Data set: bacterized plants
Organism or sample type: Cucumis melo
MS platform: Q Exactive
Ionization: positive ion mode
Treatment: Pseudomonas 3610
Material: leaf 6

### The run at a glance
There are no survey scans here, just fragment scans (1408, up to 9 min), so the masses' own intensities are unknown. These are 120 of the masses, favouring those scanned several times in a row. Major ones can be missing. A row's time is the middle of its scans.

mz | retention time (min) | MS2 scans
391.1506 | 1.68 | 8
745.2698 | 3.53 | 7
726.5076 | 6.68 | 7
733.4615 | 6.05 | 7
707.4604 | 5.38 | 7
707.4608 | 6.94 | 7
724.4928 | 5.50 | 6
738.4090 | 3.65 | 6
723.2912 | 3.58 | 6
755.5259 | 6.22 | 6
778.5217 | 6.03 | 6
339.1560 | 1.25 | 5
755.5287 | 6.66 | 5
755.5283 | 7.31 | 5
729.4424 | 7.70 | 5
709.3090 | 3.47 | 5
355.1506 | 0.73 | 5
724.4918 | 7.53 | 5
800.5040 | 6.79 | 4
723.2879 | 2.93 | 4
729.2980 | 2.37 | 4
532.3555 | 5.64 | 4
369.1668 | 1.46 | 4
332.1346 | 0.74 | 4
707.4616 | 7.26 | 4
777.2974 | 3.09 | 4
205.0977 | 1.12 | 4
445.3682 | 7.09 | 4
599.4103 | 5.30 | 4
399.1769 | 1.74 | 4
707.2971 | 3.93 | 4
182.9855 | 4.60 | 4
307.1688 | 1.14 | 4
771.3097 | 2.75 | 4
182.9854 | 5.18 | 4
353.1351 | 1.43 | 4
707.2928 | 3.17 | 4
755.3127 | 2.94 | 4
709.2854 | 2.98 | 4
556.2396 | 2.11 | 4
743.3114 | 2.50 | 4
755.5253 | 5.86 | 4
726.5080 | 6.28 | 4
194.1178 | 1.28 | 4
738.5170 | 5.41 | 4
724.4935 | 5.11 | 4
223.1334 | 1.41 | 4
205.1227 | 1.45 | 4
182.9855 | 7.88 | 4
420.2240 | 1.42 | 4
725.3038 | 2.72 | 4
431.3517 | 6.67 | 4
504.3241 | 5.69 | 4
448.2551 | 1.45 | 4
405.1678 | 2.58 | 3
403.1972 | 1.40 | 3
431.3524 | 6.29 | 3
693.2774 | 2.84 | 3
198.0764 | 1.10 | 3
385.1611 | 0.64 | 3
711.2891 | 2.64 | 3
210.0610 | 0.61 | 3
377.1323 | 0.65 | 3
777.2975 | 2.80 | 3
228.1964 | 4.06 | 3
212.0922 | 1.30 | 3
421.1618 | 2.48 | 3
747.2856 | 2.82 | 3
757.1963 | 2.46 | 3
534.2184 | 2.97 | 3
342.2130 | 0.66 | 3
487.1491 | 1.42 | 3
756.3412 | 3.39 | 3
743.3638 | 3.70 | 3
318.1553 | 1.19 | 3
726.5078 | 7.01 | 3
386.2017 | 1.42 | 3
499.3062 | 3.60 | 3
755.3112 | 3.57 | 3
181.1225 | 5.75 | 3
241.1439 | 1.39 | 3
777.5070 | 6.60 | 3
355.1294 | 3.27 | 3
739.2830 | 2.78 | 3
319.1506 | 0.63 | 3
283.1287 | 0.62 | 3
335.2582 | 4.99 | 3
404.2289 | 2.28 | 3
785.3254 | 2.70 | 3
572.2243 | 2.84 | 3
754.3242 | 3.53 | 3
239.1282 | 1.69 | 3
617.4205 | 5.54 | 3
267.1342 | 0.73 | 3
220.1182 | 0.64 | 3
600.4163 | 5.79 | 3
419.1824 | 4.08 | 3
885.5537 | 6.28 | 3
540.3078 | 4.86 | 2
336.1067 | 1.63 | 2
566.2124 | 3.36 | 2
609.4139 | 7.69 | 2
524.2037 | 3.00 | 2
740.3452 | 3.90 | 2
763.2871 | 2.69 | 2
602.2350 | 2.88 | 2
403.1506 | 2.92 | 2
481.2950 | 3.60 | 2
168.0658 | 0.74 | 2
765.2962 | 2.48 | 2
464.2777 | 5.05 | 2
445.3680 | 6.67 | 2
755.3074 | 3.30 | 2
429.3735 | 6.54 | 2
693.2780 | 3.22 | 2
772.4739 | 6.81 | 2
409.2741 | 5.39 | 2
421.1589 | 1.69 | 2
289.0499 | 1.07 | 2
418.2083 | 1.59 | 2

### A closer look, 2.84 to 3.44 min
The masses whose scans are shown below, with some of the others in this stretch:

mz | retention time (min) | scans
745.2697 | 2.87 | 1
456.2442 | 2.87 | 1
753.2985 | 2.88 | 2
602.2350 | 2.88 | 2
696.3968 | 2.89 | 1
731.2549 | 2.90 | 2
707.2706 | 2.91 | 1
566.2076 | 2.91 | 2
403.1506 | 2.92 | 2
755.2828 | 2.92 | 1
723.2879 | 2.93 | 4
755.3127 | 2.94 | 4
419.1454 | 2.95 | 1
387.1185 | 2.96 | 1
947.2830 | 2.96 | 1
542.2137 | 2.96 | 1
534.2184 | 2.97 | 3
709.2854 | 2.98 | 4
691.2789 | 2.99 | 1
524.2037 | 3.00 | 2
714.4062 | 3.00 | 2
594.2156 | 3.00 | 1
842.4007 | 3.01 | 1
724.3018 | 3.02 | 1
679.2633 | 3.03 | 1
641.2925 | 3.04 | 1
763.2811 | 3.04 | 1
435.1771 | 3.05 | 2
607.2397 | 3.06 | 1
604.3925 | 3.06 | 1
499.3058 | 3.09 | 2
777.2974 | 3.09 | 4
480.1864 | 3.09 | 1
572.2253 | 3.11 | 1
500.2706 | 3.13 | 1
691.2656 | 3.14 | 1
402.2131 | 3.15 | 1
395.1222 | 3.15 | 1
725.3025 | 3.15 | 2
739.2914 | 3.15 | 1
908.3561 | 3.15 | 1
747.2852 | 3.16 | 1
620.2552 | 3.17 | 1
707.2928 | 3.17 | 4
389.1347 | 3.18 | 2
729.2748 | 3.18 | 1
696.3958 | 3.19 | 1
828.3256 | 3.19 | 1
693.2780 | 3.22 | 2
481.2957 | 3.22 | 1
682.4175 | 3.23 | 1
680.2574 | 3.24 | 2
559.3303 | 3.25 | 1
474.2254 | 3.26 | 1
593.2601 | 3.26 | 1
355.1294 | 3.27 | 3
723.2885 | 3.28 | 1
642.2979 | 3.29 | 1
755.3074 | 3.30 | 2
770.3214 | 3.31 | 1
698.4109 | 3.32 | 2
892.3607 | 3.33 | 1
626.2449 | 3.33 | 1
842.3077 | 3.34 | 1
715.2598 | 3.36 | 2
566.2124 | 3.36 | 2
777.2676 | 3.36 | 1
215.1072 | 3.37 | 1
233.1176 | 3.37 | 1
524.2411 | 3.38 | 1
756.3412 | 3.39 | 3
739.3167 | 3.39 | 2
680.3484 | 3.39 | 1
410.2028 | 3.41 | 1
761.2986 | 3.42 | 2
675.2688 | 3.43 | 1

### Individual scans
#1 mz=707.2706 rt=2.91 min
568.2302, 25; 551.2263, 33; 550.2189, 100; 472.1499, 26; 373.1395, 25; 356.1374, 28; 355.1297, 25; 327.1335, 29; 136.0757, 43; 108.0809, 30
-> By mass alone: 136.0757 C8H10NO+, 108.0809 C7H10N+. Often a marker: 136.0757 (tyrosine immonium); isomers are possible.

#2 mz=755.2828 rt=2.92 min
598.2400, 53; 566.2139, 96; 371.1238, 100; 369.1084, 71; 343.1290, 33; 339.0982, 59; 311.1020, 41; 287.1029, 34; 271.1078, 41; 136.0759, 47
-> By mass alone: 136.0759 C8H10NO+. Often a marker: 136.0759 (tyrosine immonium); isomers are possible. Ranked ion formulas (unconfirmed): C41H43N2O12+, score 0.23.

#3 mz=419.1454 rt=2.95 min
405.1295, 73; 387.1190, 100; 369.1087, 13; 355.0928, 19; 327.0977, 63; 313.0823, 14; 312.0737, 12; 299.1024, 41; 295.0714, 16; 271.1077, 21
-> Ion formula probably C20H23N2O8+.
Fragment ions: 271.1077: C15H15N2O3+ | 299.1024: C16H15N2O4+ | 312.0737: C16H12N2O5+• | 313.0823: C16H13N2O5+ | 327.0977: C17H15N2O5+ loss of C3H8O3 | 355.0928: C18H15N2O6+ | 369.1087: C19H17N2O6+ | 387.1190: C19H19N2O7+ loss of CH4O | 405.1295: C19H21N2O8+ loss of CH2

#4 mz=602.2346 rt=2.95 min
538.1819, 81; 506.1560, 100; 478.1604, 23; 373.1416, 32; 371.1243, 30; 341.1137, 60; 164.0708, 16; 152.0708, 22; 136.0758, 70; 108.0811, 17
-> By mass alone: 152.0708 C8H10NO2+, 136.0758 C8H10NO+, 108.0811 C7H10N+. Often a marker: 136.0758 (tyrosine immonium); isomers are possible. Ranked ion formulas (unconfirmed): C29H36N3O11+, score 0.25.

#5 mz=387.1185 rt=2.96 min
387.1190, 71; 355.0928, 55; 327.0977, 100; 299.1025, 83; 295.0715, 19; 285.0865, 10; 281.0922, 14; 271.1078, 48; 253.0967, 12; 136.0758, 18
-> Neutral losses: CH4O to 355.0928, C2H4O2 to 327.0977. Ranked ion formulas (unconfirmed): C19H19N2O7+, score 0.82. The first would be C19H18N2O7 as [M+H]+. If C19H19N2O7+: assigned ions: 355.0928 C18H15N2O6+, 327.0977 C17H15N2O5+, 299.1025 C16H15N2O4+, 295.0715 C16H11N2O4+, 285.0865 C15H13N2O4+, 281.0922 C16H13N2O3+, 271.1078 C15H15N2O3+, 253.0967 C15H13N2O2+, 136.0758 C8H10NO+. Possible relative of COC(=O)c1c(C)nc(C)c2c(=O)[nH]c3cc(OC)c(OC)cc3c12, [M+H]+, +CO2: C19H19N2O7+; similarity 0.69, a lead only.

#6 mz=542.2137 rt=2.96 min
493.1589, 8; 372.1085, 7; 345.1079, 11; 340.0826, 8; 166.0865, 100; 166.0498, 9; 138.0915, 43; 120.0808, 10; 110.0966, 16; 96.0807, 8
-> Ion C27H32N3O9+, likely [M+H]+ of C27H31N3O9; structure open.
Fragment ions: 96.0807: C6H10N+ | 110.0966: C7H12N+ | 120.0808: C8H10N+ | 138.0915: C8H12NO+ | 166.0498: C8H8NO3+ | 166.0865: C9H12NO2+ | 340.0826: C18H14NO6+ | 345.1079: C17H17N2O6+ | 372.1085: C19H18NO7+

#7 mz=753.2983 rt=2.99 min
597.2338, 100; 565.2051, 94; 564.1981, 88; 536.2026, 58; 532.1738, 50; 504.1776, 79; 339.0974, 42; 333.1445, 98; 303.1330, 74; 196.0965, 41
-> Ranked ion formulas (unconfirmed): C38H49N4O8S2+, score 0.18.

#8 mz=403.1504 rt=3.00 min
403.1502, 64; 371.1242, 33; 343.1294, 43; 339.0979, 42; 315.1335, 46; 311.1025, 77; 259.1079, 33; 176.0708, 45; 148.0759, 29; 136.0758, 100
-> Composition C20H23N2O7+; not identified further.
Fragment ions: 136.0758: C8H10NO+ | 148.0759: C9H10NO+ | 176.0708: C10H10NO2+ | 259.1079: C14H15N2O3+ | 311.1025: C17H15N2O4+ loss of C3H8O3 | 315.1335: C17H19N2O4+ loss of C3H4O3 | 339.0979: C18H15N2O5+ | 343.1294: C18H19N2O5+ loss of C2H4O2 | 371.1242: C19H19N2O6+ loss of CH4O | 403.1502: C20H23N2O7+ (precursor)

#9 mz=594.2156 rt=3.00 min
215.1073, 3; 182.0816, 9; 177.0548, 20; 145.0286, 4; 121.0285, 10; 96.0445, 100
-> By mass alone: 96.0445 C5H6NO+. Ranked ion formulas (unconfirmed): C23H36N3O15+, score 0.24.

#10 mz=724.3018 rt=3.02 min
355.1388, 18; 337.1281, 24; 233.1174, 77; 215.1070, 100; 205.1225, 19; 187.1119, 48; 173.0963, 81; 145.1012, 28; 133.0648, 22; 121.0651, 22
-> Ion formula probably C31H50NO18+.
Fragment ions: 121.0651: C8H9O+ | 133.0648: C9H9O+ | 145.1012: C11H13+ | 173.0963: C12H13O+ | 187.1119: C13H15O+ | 205.1225: C13H17O2+ | 215.1070: C14H15O2+ | 233.1174: C14H17O3+ | 337.1281: C17H21O7+ | 355.1388: C17H23O8+

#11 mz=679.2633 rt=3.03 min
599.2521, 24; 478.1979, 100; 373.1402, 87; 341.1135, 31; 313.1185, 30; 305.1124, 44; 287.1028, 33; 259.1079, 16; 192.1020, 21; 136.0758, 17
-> By mass alone: 136.0758 C8H10NO+. Often a marker: 136.0758 (tyrosine immonium); isomers are possible.

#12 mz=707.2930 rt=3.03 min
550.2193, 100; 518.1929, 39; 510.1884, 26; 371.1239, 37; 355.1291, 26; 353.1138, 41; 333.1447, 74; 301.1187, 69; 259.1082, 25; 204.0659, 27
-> Ion formula probably C36H43N4O11+. This scan alone may not settle the call.
Fragment ions: 204.0659: C11H10NO3+ | 259.1082: C14H15N2O3+ | 301.1187: C16H17N2O4+ | 333.1447: C17H21N2O5+ | 353.1138: C19H17N2O5+ | 355.1291: C19H19N2O5+ | 371.1239: C19H19N2O6+ | 510.1884: C26H28N3O8+ | 518.1929: C28H28N3O7+ | 550.2193: C29H32N3O8+

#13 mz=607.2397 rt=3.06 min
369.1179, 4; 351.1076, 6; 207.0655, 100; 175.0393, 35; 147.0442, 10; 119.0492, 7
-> Composition C30H39O13+; not identified further.
Fragment ions: 119.0492: C8H7O+ | 147.0442: C9H7O2+ | 175.0393: C10H7O3+ | 207.0655: C11H11O4+ | 351.1076: C17H19O8+

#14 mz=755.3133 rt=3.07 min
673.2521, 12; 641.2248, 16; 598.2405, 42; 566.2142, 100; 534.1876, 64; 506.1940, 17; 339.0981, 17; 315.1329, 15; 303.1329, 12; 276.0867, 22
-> Not annotated.

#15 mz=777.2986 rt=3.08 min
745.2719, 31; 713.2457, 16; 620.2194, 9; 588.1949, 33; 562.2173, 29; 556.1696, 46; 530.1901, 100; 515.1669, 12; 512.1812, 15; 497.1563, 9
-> Neutral losses: CH4O to 745.2719.

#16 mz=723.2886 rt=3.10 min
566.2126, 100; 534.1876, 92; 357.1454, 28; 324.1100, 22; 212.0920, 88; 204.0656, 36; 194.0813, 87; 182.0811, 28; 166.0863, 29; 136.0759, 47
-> By mass alone: 136.0759 C8H10NO+. Often a marker: 136.0759 (tyrosine immonium); isomers are possible. Ranked ion formulas (unconfirmed): C36H43N4O12+, score 0.09.

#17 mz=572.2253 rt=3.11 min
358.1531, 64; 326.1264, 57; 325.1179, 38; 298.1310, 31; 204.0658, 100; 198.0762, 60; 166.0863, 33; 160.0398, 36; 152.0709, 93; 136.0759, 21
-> Ion formula probably C28H34N3O10+. This ion alone may not settle the call.
Fragment ions: 136.0759: C8H10NO+ | 152.0709: C8H10NO2+ | 160.0398: C9H6NO2+ | 166.0863: C9H12NO2+ | 198.0762: C9H12NO4+ | 204.0658: C11H10NO3+ | 298.1310: C17H18N2O3+• | 325.1179: C18H17N2O4+ | 326.1264: C18H18N2O4+• | 358.1531: C19H22N2O5+•

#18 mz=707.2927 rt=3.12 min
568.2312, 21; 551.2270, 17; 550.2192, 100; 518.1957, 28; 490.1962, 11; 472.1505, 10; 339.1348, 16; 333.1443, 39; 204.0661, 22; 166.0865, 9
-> Ion C36H43N4O11+, likely [M+H]+ of C36H42N4O11; structure open.
Fragment ions: 166.0865: C9H12NO2+ | 204.0661: C11H10NO3+ | 333.1443: C17H21N2O5+ | 339.1348: C19H19N2O4+ | 472.1505: C26H22N3O6+ | 490.1962: C27H28N3O6+ | 518.1957: C33H28NO5+ | 550.2192: C29H32N3O8+ | 551.2270: C31H35O9+

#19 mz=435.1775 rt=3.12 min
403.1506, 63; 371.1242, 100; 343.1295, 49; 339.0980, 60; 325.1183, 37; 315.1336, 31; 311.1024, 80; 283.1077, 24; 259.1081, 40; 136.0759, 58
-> Ion C21H27N2O8+, likely [M+H]+ of C21H26N2O8; structure open.
Fragment ions: 136.0759: C8H10NO+ | 259.1081: C14H15N2O3+ | 283.1077: C16H15N2O3+ | 315.1336: C17H19N2O4+ | 325.1183: C18H17N2O4+ | 339.0980: C18H15N2O5+ | 343.1295: C18H19N2O5+ loss of C3H8O3 | 371.1242: C19H19N2O6+ | 403.1506: C20H23N2O7+ loss of CH4O

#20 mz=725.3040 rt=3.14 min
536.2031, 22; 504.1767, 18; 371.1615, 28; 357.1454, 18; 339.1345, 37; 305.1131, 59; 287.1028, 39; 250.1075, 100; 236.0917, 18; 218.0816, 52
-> Ion formula probably C36H45N4O12+. This ion alone may not settle the call.
Fragment ions: 218.0816: C12H12NO3+ | 236.0917: C12H14NO4+ | 250.1075: C13H16NO4+ | 287.1028: C15H15N2O4+ | 305.1131: C15H17N2O5+ | 339.1345: C19H19N2O4+ | 357.1454: C19H21N2O5+ | 371.1615: C20H23N2O5+ | 504.1767: C27H26N3O7+ | 536.2031: C28H30N3O8+

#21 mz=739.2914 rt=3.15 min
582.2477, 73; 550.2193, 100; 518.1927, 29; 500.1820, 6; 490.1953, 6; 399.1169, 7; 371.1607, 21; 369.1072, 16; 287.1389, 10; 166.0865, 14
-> By mass alone: 166.0865 C9H12NO2+.

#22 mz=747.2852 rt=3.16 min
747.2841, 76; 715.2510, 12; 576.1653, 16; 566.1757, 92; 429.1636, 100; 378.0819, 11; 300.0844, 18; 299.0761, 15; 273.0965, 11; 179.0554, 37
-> Ion formula probably C37H47O16+. This ion alone may not settle the call.

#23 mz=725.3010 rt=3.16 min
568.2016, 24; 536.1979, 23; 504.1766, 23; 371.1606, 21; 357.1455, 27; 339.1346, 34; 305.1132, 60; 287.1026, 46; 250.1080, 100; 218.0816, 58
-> Not annotated.

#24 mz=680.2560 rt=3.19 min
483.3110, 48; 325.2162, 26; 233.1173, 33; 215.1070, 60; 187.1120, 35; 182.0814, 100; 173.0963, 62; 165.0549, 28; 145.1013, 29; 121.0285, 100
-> Ranked ion formulas (unconfirmed): C32H42NO15+, score 0.82. The first would be C32H38O15 as [M+NH4]+. If C32H42NO15+: assigned ions: 325.2162 C22H29O2+, 233.1173 C14H17O3+, 215.1070 C14H15O2+, 187.1120 C13H15O+, 182.0814 C9H12NO3+, 173.0963 C12H13O+, 165.0549 C9H9O3+, 145.1013 C11H13+, 121.0285 C7H5O2+.

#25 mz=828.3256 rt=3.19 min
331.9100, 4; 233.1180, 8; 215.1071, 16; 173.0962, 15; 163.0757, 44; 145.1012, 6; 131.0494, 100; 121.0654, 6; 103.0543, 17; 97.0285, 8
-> By mass alone: 145.1012 C11H13+, 121.0654 C8H9O+, 103.0543 C8H7+, 97.0285 C5H5O2+.

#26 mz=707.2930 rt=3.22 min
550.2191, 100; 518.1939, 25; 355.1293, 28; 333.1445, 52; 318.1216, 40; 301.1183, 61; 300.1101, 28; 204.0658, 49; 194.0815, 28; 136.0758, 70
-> Ion C36H43N4O11+, likely [M+H]+ of C36H42N4O11; structure open. This scan alone may not settle the call.
Fragment ions: 136.0758: C8H10NO+ | 194.0815: C10H12NO3+ | 204.0658: C11H10NO3+ | 300.1101: C16H16N2O4+• | 301.1183: C16H17N2O4+ | 318.1216: C16H18N2O5+• | 333.1445: C17H21N2O5+ | 355.1293: C19H19N2O5+ | 550.2191: C29H32N3O8+

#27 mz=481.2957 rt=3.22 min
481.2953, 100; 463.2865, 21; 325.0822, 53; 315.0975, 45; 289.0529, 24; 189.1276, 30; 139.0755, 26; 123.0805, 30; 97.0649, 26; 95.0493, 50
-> Composition C30H41O5+; not identified further.
Fragment ions: 95.0493: C6H7O+ | 97.0649: C6H9O+ | 123.0805: C8H11O+ | 139.0755: C8H11O2+ | 189.1276: C13H17O+ | 463.2865: C30H39O4+ loss of H2O | 481.2953: C30H41O5+ (precursor)

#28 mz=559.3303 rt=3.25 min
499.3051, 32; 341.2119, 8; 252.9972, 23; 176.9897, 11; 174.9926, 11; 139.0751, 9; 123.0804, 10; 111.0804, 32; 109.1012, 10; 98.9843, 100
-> By mass alone: 123.0804 C8H11O+, 111.0804 C7H11O+, 109.1012 C8H13+.

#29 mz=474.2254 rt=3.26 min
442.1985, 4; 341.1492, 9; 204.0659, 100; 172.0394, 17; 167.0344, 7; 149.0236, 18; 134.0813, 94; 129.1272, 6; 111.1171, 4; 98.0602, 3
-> By mass alone: 134.0813 C5H12NO3+, 129.1272 C8H17O+.

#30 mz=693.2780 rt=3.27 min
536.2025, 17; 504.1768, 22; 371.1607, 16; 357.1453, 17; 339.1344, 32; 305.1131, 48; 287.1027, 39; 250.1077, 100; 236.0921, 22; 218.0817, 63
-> Ion formula probably C35H41N4O11+. This ion alone may not settle the call.
Fragment ions: 218.0817: C12H12NO3+ | 236.0921: C12H14NO4+ | 250.1077: C13H16NO4+ | 287.1027: C15H15N2O4+ | 305.1131: C15H17N2O5+ | 339.1344: C19H19N2O4+ | 357.1453: C19H21N2O5+ | 371.1607: C20H23N2O5+ | 504.1768: C27H26N3O7+ | 536.2025: C28H30N3O8+

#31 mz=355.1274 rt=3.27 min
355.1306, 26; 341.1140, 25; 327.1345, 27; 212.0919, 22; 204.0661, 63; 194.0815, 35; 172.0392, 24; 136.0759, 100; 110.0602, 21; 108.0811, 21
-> By mass alone: 136.0759 C8H10NO+, 110.0602 C6H8NO+, 108.0811 C7H10N+. Often a marker: 136.0759 (tyrosine immonium); isomers are possible.

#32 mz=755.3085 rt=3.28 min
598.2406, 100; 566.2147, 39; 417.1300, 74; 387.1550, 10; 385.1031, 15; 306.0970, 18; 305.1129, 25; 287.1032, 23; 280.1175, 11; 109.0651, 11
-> By mass alone: 109.0651 C7H9O+.

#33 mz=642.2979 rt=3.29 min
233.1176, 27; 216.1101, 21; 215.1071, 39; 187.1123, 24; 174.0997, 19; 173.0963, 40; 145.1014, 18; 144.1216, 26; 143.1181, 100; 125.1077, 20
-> By mass alone: 145.1014 C11H13+, 143.1181 C7H15N2O+, 125.1077 C7H13N2+.

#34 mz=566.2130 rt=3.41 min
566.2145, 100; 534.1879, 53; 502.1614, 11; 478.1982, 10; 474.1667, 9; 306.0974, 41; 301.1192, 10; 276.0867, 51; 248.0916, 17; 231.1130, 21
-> Neutral losses: CH4O to 534.1879. Ranked ion formulas (unconfirmed): C29H32N3O9+, score 0.18.

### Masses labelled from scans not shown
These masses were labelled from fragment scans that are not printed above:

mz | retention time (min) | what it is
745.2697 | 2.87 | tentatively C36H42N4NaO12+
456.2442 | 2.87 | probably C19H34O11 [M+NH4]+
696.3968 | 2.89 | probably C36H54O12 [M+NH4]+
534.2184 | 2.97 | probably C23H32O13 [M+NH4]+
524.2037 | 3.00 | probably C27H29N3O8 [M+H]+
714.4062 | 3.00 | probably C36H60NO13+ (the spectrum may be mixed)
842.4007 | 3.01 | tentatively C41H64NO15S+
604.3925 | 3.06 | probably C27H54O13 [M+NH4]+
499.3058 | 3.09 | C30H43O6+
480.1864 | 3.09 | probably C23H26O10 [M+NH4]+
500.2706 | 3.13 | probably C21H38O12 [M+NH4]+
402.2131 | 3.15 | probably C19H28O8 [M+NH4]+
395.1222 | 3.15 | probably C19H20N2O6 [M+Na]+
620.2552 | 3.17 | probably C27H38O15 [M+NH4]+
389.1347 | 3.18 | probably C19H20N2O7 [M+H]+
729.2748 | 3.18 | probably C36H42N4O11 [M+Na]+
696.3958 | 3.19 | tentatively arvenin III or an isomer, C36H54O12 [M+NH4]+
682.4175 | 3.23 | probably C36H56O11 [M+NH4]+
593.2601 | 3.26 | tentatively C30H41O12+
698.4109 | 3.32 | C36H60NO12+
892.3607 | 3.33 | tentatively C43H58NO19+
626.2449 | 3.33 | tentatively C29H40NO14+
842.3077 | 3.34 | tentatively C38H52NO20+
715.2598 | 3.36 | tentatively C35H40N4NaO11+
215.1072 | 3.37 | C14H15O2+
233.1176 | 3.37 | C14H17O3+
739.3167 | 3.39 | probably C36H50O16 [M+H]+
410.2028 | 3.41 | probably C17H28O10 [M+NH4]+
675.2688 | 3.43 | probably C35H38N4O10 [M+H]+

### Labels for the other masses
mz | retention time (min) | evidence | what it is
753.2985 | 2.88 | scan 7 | no label
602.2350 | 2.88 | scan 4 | no label
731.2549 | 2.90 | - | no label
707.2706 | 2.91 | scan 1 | no label
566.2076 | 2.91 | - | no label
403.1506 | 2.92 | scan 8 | C20H23N2O7+
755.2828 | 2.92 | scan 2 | no label
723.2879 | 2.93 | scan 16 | no label
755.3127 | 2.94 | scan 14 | no label
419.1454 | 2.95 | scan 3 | tentatively C20H23N2O8+
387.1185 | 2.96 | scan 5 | no label
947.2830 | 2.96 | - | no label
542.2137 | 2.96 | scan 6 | probably C27H31N3O9 [M+H]+
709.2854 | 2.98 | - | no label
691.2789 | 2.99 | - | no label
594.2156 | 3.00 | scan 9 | no label
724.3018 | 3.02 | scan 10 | tentatively C31H50NO18+
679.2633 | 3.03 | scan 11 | no label
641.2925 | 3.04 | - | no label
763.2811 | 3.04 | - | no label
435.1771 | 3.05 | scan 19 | probably C21H26N2O8 [M+H]+
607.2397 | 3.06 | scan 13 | C30H39O13+
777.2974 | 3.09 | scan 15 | no label
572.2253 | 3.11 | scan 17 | tentatively C28H34N3O10+
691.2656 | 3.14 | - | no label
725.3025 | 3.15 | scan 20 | tentatively C36H45N4O12+
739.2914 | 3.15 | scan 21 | no label
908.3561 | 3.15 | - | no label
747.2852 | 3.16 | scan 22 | tentatively C37H47O16+
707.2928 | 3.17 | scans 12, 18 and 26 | probably C36H42N4O11 [M+H]+
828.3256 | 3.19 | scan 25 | no label
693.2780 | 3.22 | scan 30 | tentatively C35H41N4O11+
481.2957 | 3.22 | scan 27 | C30H41O5+
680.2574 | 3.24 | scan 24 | no label
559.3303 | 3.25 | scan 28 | no label
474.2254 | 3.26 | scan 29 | no label
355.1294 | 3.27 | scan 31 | no label
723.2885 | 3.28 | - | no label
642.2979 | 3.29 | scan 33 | no label
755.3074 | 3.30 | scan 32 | no label
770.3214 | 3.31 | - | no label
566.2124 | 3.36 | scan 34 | no label
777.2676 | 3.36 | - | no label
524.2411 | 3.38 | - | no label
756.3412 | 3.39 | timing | probably [M+NH4]+ of the molecule that gives 739.3167 (C36H50O16)
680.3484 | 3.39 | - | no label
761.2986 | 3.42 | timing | probably [M+Na]+ of the molecule that gives 739.3167 (C36H50O16)

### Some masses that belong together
- At 3.39 min, 3 masses probably come from one molecule, C36H50O16: 739.3167 [M+H]+, 761.2986 [M+Na]+ and 756.3412 [M+NH4]+.